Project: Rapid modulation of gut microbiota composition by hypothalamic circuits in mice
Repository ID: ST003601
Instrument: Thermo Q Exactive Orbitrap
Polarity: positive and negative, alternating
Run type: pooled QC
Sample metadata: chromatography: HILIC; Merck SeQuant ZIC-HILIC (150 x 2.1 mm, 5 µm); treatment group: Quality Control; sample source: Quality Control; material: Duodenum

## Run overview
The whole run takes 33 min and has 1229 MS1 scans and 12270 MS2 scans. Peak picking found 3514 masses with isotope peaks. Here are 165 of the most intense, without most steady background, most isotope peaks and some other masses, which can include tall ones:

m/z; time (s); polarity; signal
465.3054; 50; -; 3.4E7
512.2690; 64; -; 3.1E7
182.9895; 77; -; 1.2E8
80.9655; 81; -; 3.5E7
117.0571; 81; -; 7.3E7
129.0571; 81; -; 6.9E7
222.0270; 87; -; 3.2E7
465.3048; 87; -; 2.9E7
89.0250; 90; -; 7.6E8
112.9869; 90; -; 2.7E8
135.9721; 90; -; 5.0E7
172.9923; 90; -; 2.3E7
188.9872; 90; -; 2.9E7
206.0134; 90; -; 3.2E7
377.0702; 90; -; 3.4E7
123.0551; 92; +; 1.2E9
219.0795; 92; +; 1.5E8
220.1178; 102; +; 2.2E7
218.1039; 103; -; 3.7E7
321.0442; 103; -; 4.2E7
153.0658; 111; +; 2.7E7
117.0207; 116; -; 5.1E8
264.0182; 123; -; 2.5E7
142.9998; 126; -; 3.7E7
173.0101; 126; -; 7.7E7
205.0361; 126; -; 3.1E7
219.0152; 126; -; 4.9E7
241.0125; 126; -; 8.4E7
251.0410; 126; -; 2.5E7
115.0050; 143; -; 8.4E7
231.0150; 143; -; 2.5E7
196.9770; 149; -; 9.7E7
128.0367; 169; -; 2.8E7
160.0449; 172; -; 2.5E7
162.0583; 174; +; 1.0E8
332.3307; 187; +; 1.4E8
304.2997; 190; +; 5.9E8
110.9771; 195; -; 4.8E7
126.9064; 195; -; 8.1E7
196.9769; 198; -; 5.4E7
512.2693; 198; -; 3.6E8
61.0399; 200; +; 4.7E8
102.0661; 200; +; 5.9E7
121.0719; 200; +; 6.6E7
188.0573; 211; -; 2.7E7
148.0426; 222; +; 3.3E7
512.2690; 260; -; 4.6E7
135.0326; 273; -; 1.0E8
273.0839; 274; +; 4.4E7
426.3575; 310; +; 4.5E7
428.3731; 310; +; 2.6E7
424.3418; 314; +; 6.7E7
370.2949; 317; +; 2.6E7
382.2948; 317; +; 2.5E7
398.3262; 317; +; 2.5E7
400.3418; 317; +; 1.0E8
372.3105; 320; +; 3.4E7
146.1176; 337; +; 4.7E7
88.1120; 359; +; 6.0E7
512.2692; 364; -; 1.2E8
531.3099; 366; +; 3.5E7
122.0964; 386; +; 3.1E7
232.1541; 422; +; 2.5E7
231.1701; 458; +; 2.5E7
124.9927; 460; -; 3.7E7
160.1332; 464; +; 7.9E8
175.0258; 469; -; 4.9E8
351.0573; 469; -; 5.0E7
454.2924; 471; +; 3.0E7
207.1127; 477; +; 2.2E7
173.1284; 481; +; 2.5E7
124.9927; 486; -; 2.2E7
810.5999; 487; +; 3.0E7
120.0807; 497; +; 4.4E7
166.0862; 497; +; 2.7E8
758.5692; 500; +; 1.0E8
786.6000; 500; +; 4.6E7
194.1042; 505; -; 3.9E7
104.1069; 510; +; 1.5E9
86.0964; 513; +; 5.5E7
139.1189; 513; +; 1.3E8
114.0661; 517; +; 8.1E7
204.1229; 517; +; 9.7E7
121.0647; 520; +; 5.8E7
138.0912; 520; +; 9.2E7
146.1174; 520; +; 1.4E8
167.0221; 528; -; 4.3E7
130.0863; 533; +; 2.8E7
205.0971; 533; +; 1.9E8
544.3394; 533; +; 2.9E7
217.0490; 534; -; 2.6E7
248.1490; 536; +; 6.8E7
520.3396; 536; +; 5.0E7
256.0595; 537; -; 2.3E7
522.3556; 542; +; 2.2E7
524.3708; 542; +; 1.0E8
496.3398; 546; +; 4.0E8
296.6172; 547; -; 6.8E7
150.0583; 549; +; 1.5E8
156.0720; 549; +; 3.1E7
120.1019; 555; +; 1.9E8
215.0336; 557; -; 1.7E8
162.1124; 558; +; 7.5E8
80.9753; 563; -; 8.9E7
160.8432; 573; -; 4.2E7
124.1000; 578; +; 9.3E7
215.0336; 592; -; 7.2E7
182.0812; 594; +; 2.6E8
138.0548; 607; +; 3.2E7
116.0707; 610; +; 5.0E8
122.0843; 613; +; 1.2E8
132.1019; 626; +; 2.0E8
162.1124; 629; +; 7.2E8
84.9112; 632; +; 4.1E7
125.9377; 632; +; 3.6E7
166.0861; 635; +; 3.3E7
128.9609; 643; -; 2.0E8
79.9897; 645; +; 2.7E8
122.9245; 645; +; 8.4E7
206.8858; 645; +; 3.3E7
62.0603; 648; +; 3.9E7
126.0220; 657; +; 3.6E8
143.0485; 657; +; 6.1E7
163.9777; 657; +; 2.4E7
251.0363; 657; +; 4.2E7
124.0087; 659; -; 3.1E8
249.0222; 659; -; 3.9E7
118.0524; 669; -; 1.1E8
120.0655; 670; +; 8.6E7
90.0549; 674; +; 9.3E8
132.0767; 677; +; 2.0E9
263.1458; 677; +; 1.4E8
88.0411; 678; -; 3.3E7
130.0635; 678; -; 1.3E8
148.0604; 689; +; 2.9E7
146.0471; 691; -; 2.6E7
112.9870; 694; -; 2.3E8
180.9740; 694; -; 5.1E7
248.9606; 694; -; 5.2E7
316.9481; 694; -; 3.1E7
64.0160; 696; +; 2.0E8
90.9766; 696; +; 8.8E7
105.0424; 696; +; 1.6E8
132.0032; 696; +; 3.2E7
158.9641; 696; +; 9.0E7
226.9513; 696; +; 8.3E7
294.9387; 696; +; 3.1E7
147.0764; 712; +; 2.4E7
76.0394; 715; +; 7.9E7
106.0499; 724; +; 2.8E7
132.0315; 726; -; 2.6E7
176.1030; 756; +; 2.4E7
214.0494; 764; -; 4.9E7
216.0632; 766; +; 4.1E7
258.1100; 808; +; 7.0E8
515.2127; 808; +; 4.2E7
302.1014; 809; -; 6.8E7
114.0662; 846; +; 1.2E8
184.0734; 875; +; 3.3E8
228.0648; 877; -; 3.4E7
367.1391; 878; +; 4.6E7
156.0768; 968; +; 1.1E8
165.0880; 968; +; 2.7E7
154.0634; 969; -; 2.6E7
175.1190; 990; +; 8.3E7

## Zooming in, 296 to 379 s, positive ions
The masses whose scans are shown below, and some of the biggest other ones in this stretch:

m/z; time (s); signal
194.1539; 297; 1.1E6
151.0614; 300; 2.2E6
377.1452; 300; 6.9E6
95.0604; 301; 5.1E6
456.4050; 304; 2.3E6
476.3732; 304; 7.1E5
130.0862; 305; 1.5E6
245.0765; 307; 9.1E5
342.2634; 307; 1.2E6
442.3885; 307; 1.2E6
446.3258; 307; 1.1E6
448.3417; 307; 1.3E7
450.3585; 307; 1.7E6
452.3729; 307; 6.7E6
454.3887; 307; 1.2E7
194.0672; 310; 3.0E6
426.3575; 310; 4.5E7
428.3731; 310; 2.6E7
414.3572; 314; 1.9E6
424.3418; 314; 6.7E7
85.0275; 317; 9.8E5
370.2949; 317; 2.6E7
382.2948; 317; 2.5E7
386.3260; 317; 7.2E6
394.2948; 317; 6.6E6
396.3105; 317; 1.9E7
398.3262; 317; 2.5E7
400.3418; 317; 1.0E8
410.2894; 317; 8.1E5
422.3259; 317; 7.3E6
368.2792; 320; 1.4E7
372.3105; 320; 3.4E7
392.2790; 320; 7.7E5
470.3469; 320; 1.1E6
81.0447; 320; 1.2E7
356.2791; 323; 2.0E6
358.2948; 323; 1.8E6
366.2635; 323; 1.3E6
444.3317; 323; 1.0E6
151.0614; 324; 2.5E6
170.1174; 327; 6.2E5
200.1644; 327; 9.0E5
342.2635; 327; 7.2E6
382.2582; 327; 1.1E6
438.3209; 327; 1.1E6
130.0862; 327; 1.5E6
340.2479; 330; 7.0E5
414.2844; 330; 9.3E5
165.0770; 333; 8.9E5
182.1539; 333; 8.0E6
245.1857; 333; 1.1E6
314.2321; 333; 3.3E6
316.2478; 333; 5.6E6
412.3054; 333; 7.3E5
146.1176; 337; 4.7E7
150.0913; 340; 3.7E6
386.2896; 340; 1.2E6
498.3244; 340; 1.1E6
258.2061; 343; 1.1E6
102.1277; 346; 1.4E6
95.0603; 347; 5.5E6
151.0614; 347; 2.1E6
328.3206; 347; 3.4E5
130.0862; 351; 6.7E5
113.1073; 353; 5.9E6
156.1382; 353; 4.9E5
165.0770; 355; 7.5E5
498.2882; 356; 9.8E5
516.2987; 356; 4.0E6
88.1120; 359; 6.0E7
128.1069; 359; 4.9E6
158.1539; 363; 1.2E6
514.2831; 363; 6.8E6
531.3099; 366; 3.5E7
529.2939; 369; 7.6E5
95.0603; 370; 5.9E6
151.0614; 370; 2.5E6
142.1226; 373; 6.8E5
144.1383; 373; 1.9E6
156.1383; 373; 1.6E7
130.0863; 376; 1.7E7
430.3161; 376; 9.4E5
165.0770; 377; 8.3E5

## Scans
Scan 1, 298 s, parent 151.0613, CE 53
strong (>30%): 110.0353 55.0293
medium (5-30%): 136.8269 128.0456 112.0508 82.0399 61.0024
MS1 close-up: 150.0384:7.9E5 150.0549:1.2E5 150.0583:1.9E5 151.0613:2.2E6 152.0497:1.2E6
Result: The ion is C6H7N4O+. (p = 1.00). Likely class: Imidazopyrimidines.
Peak assignments:
- 55.0293: C2H3N2+ (C4H4N2O lost)
- 82.0399: C3H4N3+ (C3H3NO lost)
- 110.0353: C4H4N3O+ (C2H3N lost)
- 112.0508: C4H6N3O+ (C2HN lost)

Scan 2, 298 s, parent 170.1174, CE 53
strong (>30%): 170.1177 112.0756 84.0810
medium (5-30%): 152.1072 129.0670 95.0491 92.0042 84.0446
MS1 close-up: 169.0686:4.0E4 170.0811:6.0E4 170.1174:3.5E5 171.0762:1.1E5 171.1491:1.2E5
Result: The ion is C9H16NO2+. (p = 1.00).
Peak assignments:
- 84.0446: C4H6NO+ (C5H10O lost)
- 84.0810: C5H10N+ (C4H6O2 lost)
- 95.0491: C6H7O+ (C3H9NO lost)
- 112.0756: C6H10NO+ (C3H6O lost)
- 152.1072: C9H14NO+ (H2O lost)
- 170.1177: C9H16NO2+ (precursor)

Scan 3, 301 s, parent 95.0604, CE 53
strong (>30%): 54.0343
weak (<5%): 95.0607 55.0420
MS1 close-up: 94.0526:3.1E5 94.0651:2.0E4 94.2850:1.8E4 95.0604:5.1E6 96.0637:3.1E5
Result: The ion is C5H7N2+. (p = 1.00).
Peak assignments:
- 54.0343: C3H4N+ (C2H3N lost)
- 95.0607: C5H7N2+ (precursor)

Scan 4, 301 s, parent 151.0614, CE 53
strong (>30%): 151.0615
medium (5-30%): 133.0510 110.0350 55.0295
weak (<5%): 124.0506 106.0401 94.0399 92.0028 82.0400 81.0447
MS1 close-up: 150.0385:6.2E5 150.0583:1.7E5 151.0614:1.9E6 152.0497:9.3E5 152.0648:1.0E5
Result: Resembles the [M+H]+ spectrum of Hypoxanthine (O=c1[nH]cnc2[nH]cnc12, m/z 137.0458); the precursor differs by +CH2. Formula C6H6N4O, [M+H]+. The formula is firmer than the structure.
Peak assignments:
- 55.0295: C2H3N2+ (C4H4N2O lost)
- 81.0447: C4H5N2+ (C2H2N2O lost)
- 82.0400: C3H4N3+ (C3H3NO lost)
- 94.0399: C4H4N3+ (C2H3NO lost)
- 106.0401: C5H4N3+ (CH3NO lost)
- 110.0350: C4H4N3O+ (C2H3N lost)
- 124.0506: C5H6N3O+ (HCN lost)
- 133.0510: C6H5N4+ (H2O lost)
- 151.0615: C6H7N4O+ (precursor)

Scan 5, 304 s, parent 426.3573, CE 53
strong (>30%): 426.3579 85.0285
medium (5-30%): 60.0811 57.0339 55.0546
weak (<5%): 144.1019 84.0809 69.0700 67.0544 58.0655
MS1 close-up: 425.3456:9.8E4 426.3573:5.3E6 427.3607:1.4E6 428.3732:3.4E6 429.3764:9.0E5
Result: The ion is C25H48NO4+. (p = 1.00). Likely class: Fatty Acyls.
Peak assignments:
- 55.0546: C4H7+
- 57.0339: C3H5O+
- 60.0811: C3H10N+
- 85.0285: C4H5O2+
- 426.3579: C25H48NO4+ (precursor)

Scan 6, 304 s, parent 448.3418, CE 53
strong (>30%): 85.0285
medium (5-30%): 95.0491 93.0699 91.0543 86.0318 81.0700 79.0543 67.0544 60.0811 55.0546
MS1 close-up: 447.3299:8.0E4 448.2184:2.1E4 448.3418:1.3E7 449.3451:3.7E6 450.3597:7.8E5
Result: Level 3: C27H45NO4 | [M+H]+ | CAR 20:4 or isomer. The chain is known only by its carbons and double bonds.
Peak assignments:
- 55.0546: C4H7+
- 60.0811: C3H10N+
- 67.0544: C5H7+
- 79.0543: C6H7+
- 81.0700: C6H9+
- 85.0285: C4H5O2+
- 91.0543: C7H7+
- 93.0699: C7H9+

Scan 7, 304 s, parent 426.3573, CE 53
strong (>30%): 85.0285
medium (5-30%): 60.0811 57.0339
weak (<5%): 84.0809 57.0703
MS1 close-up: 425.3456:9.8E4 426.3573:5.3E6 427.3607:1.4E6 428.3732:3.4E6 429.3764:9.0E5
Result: The ion is C25H48NO4+. (p = 1.00).
Peak assignments:
- 57.0339: C3H5O+
- 60.0811: C3H10N+
- 85.0285: C4H5O2+

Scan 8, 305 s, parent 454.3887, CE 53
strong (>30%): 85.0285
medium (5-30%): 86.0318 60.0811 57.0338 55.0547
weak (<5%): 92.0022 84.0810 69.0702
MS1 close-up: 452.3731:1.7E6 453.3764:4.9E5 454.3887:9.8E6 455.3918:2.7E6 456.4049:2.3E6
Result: The ion is C27H52NO4+. (p = 1.00). Likely class: Fatty Acyls.
Peak assignments:
- 55.0547: C4H7+
- 57.0338: C3H5O+
- 60.0811: C3H10N+
- 84.0810: C5H10N+
- 85.0285: C4H5O2+

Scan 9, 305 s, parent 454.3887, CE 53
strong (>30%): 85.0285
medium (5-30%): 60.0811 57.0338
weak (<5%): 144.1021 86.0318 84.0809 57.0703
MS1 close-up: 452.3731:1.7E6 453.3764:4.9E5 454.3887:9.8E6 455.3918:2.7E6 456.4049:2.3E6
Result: The ion is C27H52NO4+. (p = 1.00). Likely class: Fatty Acyls.
Peak assignments:
- 57.0338: C3H5O+
- 60.0811: C3H10N+
- 84.0809: C5H10N+
- 85.0285: C4H5O2+

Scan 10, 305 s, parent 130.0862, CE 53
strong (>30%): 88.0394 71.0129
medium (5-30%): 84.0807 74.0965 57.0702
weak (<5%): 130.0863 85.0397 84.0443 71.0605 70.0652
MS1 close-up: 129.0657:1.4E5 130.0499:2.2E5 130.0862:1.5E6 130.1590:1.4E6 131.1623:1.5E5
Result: Ion C6H12NO2+, likely [M+H]+ of C6H11NO2; structure open. (p = 0.95).
Chance of each structure for C6H11NO2 [M+H]+:
- CC(C)NC(=O)C=CO (in silico) (0.09)
- 3-propoxyprop-2-enamide, CCCOC=CC(N)=O (0.03)
- 3-hydroxy-N-propylprop-2-enamide, CCCNC(=O)C=CO (0.03)
- other (0.85)
Peak assignments:
- 57.0702: C4H9+ (C2H3NO2 lost)
- 70.0652: C4H8N+ (C2H4O2 lost)
- 71.0129: C3H3O2+ (C3H9N lost)
- 74.0965: C4H12N+ (C2O2 lost)
- 84.0807: C5H10N+ (CH2O2 lost)
- 88.0394: C3H6NO2+ (C3H6 lost)
- 130.0863: C6H12NO2+ (precursor)

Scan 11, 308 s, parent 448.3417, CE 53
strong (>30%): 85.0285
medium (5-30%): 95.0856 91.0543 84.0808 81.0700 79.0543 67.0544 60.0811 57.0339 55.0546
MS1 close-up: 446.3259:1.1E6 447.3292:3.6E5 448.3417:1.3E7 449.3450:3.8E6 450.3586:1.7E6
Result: The ion is C27H46NO4+. (p = 1.00). Likely class: Fatty Acyls.
Peak assignments:
- 55.0546: C4H7+
- 57.0339: C3H5O+
- 60.0811: C3H10N+
- 67.0544: C5H7+
- 79.0543: C6H7+
- 81.0700: C6H9+
- 84.0808: C5H10N+
- 85.0285: C4H5O2+
- 91.0543: C7H7+
- 95.0856: C7H11+

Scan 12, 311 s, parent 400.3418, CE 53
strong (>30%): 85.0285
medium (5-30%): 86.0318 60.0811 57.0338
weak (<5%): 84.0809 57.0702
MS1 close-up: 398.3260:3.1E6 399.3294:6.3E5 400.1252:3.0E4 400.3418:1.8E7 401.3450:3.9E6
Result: The ion is C23H46NO4+. (p = 1.00). Likely class: Fatty Acyls.
Peak assignments:
- 57.0338: C3H5O+
- 60.0811: C3H10N+
- 85.0285: C4H5O2+

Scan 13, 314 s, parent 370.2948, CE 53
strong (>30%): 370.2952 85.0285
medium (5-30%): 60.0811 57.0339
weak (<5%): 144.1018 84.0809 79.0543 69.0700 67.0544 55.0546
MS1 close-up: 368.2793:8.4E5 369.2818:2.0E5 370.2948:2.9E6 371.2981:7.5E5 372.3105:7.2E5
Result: Lipid: CAR 14:1 (C21H39NO4, [M+H]+).
Peak assignments:
- 57.0339: C3H5O+
- 60.0811: C3H10N+
- 85.0285: C4H5O2+
- 370.2952: C21H40NO4+ (precursor)

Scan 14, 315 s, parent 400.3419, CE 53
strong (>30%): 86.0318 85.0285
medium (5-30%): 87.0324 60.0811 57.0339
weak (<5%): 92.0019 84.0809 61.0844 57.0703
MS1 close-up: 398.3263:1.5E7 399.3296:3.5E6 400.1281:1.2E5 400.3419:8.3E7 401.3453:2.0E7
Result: The ion is C23H46NO4+. (p = 1.00). Likely class: Fatty Acyls.
Peak assignments:
- 57.0339: C3H5O+
- 60.0811: C3H10N+
- 85.0285: C4H5O2+

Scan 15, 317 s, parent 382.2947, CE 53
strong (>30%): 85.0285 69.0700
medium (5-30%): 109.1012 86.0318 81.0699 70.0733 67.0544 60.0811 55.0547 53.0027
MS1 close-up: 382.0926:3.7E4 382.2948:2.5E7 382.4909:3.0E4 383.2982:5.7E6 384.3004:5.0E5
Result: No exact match. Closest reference: CAR 18:2 ([M+H]+ 424.3421), shifted by -42.0470 (-C3H6). Ion C22H40NO4+, neutral C22H39NO4. The scaffold is a hypothesis.
Peak assignments:
- 55.0547: C4H7+
- 60.0811: C3H10N+
- 67.0544: C5H7+
- 69.0700: C5H9+
- 81.0699: C6H9+
- 85.0285: C4H5O2+
- 109.1012: C8H13+

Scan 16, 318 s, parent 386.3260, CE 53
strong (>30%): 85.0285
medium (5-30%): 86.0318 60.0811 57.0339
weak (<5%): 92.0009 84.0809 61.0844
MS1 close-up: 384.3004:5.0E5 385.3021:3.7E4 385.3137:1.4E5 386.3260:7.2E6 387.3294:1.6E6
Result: The ion is C22H44NO4+. (p = 1.00). Likely class: Fatty Acyls.
Peak assignments:
- 57.0339: C3H5O+
- 60.0811: C3H10N+
- 85.0285: C4H5O2+

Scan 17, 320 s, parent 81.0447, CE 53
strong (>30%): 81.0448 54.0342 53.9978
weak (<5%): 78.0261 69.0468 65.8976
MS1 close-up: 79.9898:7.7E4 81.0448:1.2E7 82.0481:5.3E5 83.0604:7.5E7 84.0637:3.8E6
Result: The ion is C4H5N2+. (p = 0.99).
Chance of each structure for C4H4N2 [M+H]+:
- Pyrimidine, c1cncnc1 (0.07)
- Pyrazine, c1cnccn1 (0.07)
- Pyridazine, c1ccnnc1 (0.03)
- other (0.83)
Peak assignments:
- 54.0342: C3H4N+ (HCN lost)
- 81.0448: C4H5N2+ (precursor)

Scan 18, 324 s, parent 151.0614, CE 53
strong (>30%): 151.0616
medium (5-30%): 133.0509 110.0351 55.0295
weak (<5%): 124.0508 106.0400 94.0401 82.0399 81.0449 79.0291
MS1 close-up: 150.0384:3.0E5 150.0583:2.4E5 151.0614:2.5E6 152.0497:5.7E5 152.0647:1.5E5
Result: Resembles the [M+H]+ spectrum of Hypoxanthine (O=c1[nH]cnc2[nH]cnc12, m/z 137.0458); the precursor differs by +CH2. Formula C6H6N4O, [M+H]+. The formula is firmer than the structure.
Peak assignments:
- 55.0295: C2H3N2+ (C4H4N2O lost)
- 79.0291: C4H3N2+ (C2H4N2O lost)
- 81.0449: C4H5N2+ (C2H2N2O lost)
- 82.0399: C3H4N3+ (C3H3NO lost)
- 94.0401: C4H4N3+ (C2H3NO lost)
- 106.0400: C5H4N3+ (CH3NO lost)
- 110.0351: C4H4N3O+ (C2H3N lost)
- 124.0508: C5H6N3O+ (HCN lost)
- 133.0509: C6H5N4+ (H2O lost)
- 151.0616: C6H7N4O+ (precursor)

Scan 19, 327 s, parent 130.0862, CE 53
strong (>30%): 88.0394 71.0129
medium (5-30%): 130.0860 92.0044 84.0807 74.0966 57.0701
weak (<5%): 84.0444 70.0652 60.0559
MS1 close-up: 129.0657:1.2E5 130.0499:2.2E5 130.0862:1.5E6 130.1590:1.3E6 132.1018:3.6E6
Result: Ion C6H12NO2+, likely [M+H]+ of C6H11NO2; structure open. (p = 0.95).
Chance of each structure for C6H11NO2 [M+H]+:
- CC(C)NC(=O)C=CO (in silico) (0.09)
- 3-propoxyprop-2-enamide, CCCOC=CC(N)=O (0.03)
- 3-hydroxy-N-propylprop-2-enamide, CCCNC(=O)C=CO (0.03)
- other (0.85)
Peak assignments:
- 57.0701: C4H9+ (C2H3NO2 lost)
- 70.0652: C4H8N+ (C2H4O2 lost)
- 71.0129: C3H3O2+ (C3H9N lost)
- 74.0966: C4H12N+ (C2O2 lost)
- 84.0444: C4H6NO+ (C2H6O lost)
- 84.0807: C5H10N+ (CH2O2 lost)
- 88.0394: C3H6NO2+ (C3H6 lost)
- 130.0860: C6H12NO2+ (precursor)

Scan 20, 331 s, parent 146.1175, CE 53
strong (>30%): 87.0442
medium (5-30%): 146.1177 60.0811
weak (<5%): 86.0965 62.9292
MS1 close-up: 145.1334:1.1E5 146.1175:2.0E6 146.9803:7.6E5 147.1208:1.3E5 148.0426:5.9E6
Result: The ion is C7H16NO2+. (p = 1.00).
Chance of each structure for C7H16NO2 [M]+:
- Deoxycarnitine, C[N+](C)(C)CCCC(=O)O (0.33)
- Acetylcholine, CC(=O)OCC[N+](C)(C)C (0.16)
- other (0.51)
Peak assignments:
- 60.0811: C3H10N+ (C4H6O2 lost)
- 87.0442: C4H7O2+ (C3H9N lost)
- 146.1177: C7H16NO2+ (precursor)

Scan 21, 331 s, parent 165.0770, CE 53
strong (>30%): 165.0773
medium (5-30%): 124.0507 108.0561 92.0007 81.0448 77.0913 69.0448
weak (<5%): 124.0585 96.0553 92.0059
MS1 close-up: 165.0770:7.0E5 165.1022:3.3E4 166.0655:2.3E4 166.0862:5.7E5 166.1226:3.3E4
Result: The ion is C7H9N4O+. (p = 1.00). Likely class: Imidazopyrimidines.
Peak assignments:
- 69.0448: C3H5N2+ (C4H4N2O lost)
- 81.0448: C4H5N2+ (C3H4N2O lost)
- 92.0007: C4N2O+•
- 96.0553: C4H6N3+ (C3H3NO lost)
- 108.0561: C5H6N3+ (C2H3NO lost)
- 124.0507: C5H6N3O+ (C2H3N lost)
- 165.0773: C7H9N4O+ (precursor)

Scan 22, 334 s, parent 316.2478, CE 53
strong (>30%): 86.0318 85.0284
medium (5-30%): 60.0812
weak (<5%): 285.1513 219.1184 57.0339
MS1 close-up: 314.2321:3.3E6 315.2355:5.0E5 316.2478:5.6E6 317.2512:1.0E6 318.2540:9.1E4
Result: The ion is C17H34NO4+. (p = 1.00). Likely class: Fatty Acyls.
Peak assignments:
- 57.0339: C3H5O+
- 60.0812: C3H10N+
- 85.0284: C4H5O2+

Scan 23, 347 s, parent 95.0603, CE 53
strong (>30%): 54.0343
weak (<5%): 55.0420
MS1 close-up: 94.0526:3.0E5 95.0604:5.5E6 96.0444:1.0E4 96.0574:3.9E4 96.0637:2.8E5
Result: The ion is C5H7N2+. (p = 1.00).
Peak assignments:
- 54.0343: C3H4N+ (C2H3N lost)

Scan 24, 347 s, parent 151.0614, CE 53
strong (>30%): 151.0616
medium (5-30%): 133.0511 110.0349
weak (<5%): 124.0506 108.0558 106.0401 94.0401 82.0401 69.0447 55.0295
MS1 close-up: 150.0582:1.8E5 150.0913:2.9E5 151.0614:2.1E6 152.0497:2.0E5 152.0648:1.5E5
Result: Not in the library, but it fragments like Hypoxanthine (O=c1[nH]cnc2[nH]cnc12) offset by +14.0157 = +CH2. So [M+H]+ of C6H6N4O. Treat the relationship as a lead only.
Peak assignments:
- 55.0295: C2H3N2+ (C4H4N2O lost)
- 69.0447: C3H5N2+ (C3H2N2O lost)
- 82.0401: C3H4N3+ (C3H3NO lost)
- 94.0401: C4H4N3+ (C2H3NO lost)
- 106.0401: C5H4N3+ (CH3NO lost)
- 108.0558: C5H6N3+ (HNCO lost)
- 110.0349: C4H4N3O+ (C2H3N lost)
- 124.0506: C5H6N3O+ (HCN lost)
- 133.0511: C6H5N4+ (H2O lost)
- 151.0616: C6H7N4O+ (precursor)

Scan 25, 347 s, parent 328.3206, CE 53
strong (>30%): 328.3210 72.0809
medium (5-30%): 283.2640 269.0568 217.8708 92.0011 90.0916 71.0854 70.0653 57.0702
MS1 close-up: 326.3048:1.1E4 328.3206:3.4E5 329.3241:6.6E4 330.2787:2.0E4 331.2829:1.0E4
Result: Ion C20H42NO2+, likely [M+H]+ of C20H41NO2; structure open. (p = 0.97). Likely class: Fatty Acyls.
Chance of each structure for C20H41NO2 [M+H]+:
- 2-(dimethylamino)ethyl hexadecanoate, CCCCCCCCCCCCCCCC(=O)OCCN(C)C (0.16)
- 1-(dimethylamino)ethyl hexadecanoate, CCCCCCCCCCCCCCCC(=O)OC(C)N(C)C (0.09)
- other (0.75)
Peak assignments:
- 57.0702: C4H9+
- 70.0653: C4H8N+
- 71.0854: C5H11+
- 72.0809: C4H10N+
- 90.0916: C4H12NO+
- 283.2640: C18H35O2+ (C2H7N lost)
- 328.3210: C20H42NO2+ (precursor)

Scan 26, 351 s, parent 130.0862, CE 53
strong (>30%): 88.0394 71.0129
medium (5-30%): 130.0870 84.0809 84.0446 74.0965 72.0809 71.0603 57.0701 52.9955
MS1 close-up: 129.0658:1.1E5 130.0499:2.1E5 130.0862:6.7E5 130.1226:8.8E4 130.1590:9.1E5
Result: The ion is C6H12NO2+. Possibly formed in the source. (p = 1.00).
Peak assignments:
- 57.0701: C4H9+ (C2H3NO2 lost)
- 71.0129: C3H3O2+ (C3H9N lost)
- 72.0809: C4H10N+ (C2H2O2 lost)
- 74.0965: C4H12N+ (C2O2 lost)
- 84.0446: C4H6NO+ (C2H6O lost)
- 84.0809: C5H10N+ (CH2O2 lost)
- 88.0394: C3H6NO2+ (C3H6 lost)
- 130.0870: C6H12NO2+ (precursor)

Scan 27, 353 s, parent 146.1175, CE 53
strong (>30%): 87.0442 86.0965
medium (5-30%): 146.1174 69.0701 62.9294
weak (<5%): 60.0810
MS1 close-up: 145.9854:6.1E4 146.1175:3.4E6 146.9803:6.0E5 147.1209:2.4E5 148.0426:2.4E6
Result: The ion is C7H16NO2+. (p = 1.00).
Peak assignments:
- 60.0810: C3H10N+ (C4H6O2 lost)
- 69.0701: C5H9+ (C2H7NO2 lost)
- 86.0965: C5H12N+ (C2H4O2 lost)
- 87.0442: C4H7O2+ (C3H9N lost)
- 146.1174: C7H16NO2+ (precursor)

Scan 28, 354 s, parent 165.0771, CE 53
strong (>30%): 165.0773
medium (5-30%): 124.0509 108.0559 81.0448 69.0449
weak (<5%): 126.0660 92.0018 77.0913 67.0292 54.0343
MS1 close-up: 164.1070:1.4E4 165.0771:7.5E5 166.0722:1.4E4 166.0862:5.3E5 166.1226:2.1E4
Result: The ion is C7H9N4O+. (p = 1.00). Likely class: Imidazopyrimidines.
Peak assignments:
- 54.0343: C3H4N+
- 67.0292: C3H3N2+ (C4H6N2O lost)
- 69.0449: C3H5N2+ (C4H4N2O lost)
- 81.0448: C4H5N2+ (C3H4N2O lost)
- 108.0559: C5H6N3+ (C2H3NO lost)
- 124.0509: C5H6N3O+ (C2H3N lost)
- 126.0660: C5H8N3O+ (C2HN lost)
- 165.0773: C7H9N4O+ (precursor)

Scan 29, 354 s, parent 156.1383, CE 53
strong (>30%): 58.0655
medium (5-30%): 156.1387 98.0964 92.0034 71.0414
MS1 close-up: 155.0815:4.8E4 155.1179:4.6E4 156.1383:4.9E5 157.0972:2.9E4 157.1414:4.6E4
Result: The ion is C9H18NO+. (p = 1.00).
Peak assignments:
- 58.0655: C3H8N+ (C6H10O lost)
- 98.0964: C6H12N+ (C3H6O lost)
- 156.1387: C9H18NO+ (precursor)

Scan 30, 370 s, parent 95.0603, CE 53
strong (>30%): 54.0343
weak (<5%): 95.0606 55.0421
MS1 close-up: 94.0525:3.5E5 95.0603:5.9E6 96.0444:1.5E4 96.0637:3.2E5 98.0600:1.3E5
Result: The ion is C5H7N2+. Possibly formed in the source. (p = 1.00).
Peak assignments:
- 54.0343: C3H4N+ (C2H3N lost)
- 95.0606: C5H7N2+ (precursor)

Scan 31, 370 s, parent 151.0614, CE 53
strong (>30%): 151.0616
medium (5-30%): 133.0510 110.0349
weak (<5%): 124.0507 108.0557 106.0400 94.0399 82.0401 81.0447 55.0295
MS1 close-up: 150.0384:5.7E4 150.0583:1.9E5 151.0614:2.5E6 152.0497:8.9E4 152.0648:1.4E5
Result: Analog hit: Hypoxanthine | O=c1[nH]cnc2[nH]cnc12 | [M+H]+ | delta +14.0157 | +CH2. Ion C6H7N4O+, neutral C6H6N4O. Treat the relationship as a lead only.
Peak assignments:
- 55.0295: C2H3N2+ (C4H4N2O lost)
- 81.0447: C4H5N2+ (C2H2N2O lost)
- 82.0401: C3H4N3+ (C3H3NO lost)
- 94.0399: C4H4N3+ (C2H3NO lost)
- 106.0400: C5H4N3+ (CH3NO lost)
- 108.0557: C5H6N3+ (HNCO lost)
- 110.0349: C4H4N3O+ (C2H3N lost)
- 124.0507: C5H6N3O+ (HCN lost)
- 133.0510: C6H5N4+ (H2O lost)
- 151.0616: C6H7N4O+ (precursor)

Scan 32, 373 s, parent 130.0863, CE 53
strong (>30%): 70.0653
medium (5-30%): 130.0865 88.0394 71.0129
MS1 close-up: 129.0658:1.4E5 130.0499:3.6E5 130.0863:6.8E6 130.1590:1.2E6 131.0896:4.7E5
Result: Ion C6H12NO2+, likely [M+H]+ of C6H11NO2; structure open. (p = 0.97).
Chance of each structure for C6H11NO2 [M+H]+:
- 3-iminohexanoic acid, CCCC(=N)CC(=O)O (0.05)
- O=C(O)CC1CCCN1 (0.05)
- other (0.90)
Peak assignments:
- 70.0653: C4H8N+ (C2H4O2 lost)
- 71.0129: C3H3O2+ (C3H9N lost)
- 88.0394: C3H6NO2+ (C3H6 lost)
- 130.0865: C6H12NO2+ (precursor)

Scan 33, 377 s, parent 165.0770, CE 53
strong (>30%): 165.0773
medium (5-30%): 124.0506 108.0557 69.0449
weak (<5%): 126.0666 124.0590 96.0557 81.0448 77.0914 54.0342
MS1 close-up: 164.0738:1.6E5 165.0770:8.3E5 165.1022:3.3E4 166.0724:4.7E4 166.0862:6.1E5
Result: The ion is C7H9N4O+. (p = 1.00). Likely class: Imidazopyrimidines.
Peak assignments:
- 54.0342: C3H4N+
- 69.0449: C3H5N2+ (C4H4N2O lost)
- 81.0448: C4H5N2+ (C3H4N2O lost)
- 96.0557: C4H6N3+ (C3H3NO lost)
- 108.0557: C5H6N3+ (C2H3NO lost)
- 124.0506: C5H6N3O+ (C2H3N lost)
- 126.0666: C5H8N3O+ (C2HN lost)
- 165.0773: C7H9N4O+ (precursor)

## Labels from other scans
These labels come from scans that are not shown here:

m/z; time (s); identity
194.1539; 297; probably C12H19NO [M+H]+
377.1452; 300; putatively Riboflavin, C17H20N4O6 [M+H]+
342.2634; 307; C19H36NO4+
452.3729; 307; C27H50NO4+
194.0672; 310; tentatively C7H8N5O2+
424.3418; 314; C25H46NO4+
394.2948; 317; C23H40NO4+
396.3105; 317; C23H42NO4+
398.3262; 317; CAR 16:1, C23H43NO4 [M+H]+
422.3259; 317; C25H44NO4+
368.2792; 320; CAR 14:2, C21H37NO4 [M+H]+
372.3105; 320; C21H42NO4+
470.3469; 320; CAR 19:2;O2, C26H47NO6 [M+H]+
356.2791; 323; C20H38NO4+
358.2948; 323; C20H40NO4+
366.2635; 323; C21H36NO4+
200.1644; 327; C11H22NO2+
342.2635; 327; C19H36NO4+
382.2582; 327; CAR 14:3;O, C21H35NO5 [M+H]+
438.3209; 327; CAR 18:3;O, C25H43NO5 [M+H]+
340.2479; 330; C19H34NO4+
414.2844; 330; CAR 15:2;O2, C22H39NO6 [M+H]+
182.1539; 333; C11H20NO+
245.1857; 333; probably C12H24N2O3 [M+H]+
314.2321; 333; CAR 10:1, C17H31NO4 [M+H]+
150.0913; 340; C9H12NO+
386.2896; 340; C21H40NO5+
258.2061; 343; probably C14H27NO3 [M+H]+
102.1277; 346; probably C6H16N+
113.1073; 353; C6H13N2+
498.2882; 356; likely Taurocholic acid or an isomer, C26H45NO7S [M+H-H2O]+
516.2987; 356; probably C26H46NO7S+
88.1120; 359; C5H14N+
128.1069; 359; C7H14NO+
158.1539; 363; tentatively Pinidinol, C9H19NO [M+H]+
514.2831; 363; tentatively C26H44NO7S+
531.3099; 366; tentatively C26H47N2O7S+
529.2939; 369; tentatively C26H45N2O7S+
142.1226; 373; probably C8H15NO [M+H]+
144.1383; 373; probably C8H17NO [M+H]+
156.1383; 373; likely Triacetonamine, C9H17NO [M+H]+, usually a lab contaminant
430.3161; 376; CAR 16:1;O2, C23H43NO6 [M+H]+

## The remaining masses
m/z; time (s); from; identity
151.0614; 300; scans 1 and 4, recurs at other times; probably C6H6N4O [M+H]+ (perhaps background, or a peak's tail)
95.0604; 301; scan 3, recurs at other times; C5H7N2+ (perhaps background, or a peak's tail)
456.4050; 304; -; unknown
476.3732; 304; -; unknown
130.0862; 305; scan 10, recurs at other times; probably C6H11NO2 [M+H]+ (perhaps background, or a peak's tail)
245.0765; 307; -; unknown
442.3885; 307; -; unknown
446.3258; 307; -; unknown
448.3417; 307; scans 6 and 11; tentatively CAR 20:4 or an isomer, C27H45NO4 [M+H]+
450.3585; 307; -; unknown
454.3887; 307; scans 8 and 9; C27H52NO4+
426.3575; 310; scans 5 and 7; C25H48NO4+
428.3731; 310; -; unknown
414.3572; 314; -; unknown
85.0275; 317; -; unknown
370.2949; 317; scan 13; CAR 14:1, C21H39NO4 [M+H]+
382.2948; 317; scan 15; probably C22H39NO4 [M+H]+
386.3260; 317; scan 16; C22H44NO4+
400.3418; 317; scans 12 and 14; C23H46NO4+
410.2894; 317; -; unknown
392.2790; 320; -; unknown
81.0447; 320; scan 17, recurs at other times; C4H5N2+ (perhaps background, or a peak's tail)
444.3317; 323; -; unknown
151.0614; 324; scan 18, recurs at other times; probably C6H6N4O [M+H]+ (perhaps background, or a peak's tail)
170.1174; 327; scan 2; C9H16NO2+
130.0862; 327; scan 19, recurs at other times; probably C6H11NO2 [M+H]+ (perhaps background, or a peak's tail)
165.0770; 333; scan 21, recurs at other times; C7H9N4O+ (perhaps background, or a peak's tail)
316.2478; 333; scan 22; C17H34NO4+
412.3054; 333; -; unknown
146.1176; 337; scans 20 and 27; C7H16NO2+
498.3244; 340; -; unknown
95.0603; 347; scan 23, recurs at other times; C5H7N2+ (perhaps background, or a peak's tail)
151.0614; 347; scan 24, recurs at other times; probably C6H6N4O [M+H]+ (perhaps background, or a peak's tail)
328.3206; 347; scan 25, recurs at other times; probably C20H41NO2 [M+H]+ (perhaps background, or a peak's tail)
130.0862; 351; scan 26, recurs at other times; C6H12NO2+ (perhaps background, or a peak's tail)
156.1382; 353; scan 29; C9H18NO+
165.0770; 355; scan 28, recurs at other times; C7H9N4O+ (perhaps background, or a peak's tail)
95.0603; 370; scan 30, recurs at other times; C5H7N2+ (perhaps background, or a peak's tail)
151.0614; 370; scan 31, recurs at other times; probably C6H6N4O [M+H]+ (perhaps background, or a peak's tail)
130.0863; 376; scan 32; probably C6H11NO2 [M+H]+
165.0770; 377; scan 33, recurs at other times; C7H9N4O+ (perhaps background, or a peak's tail)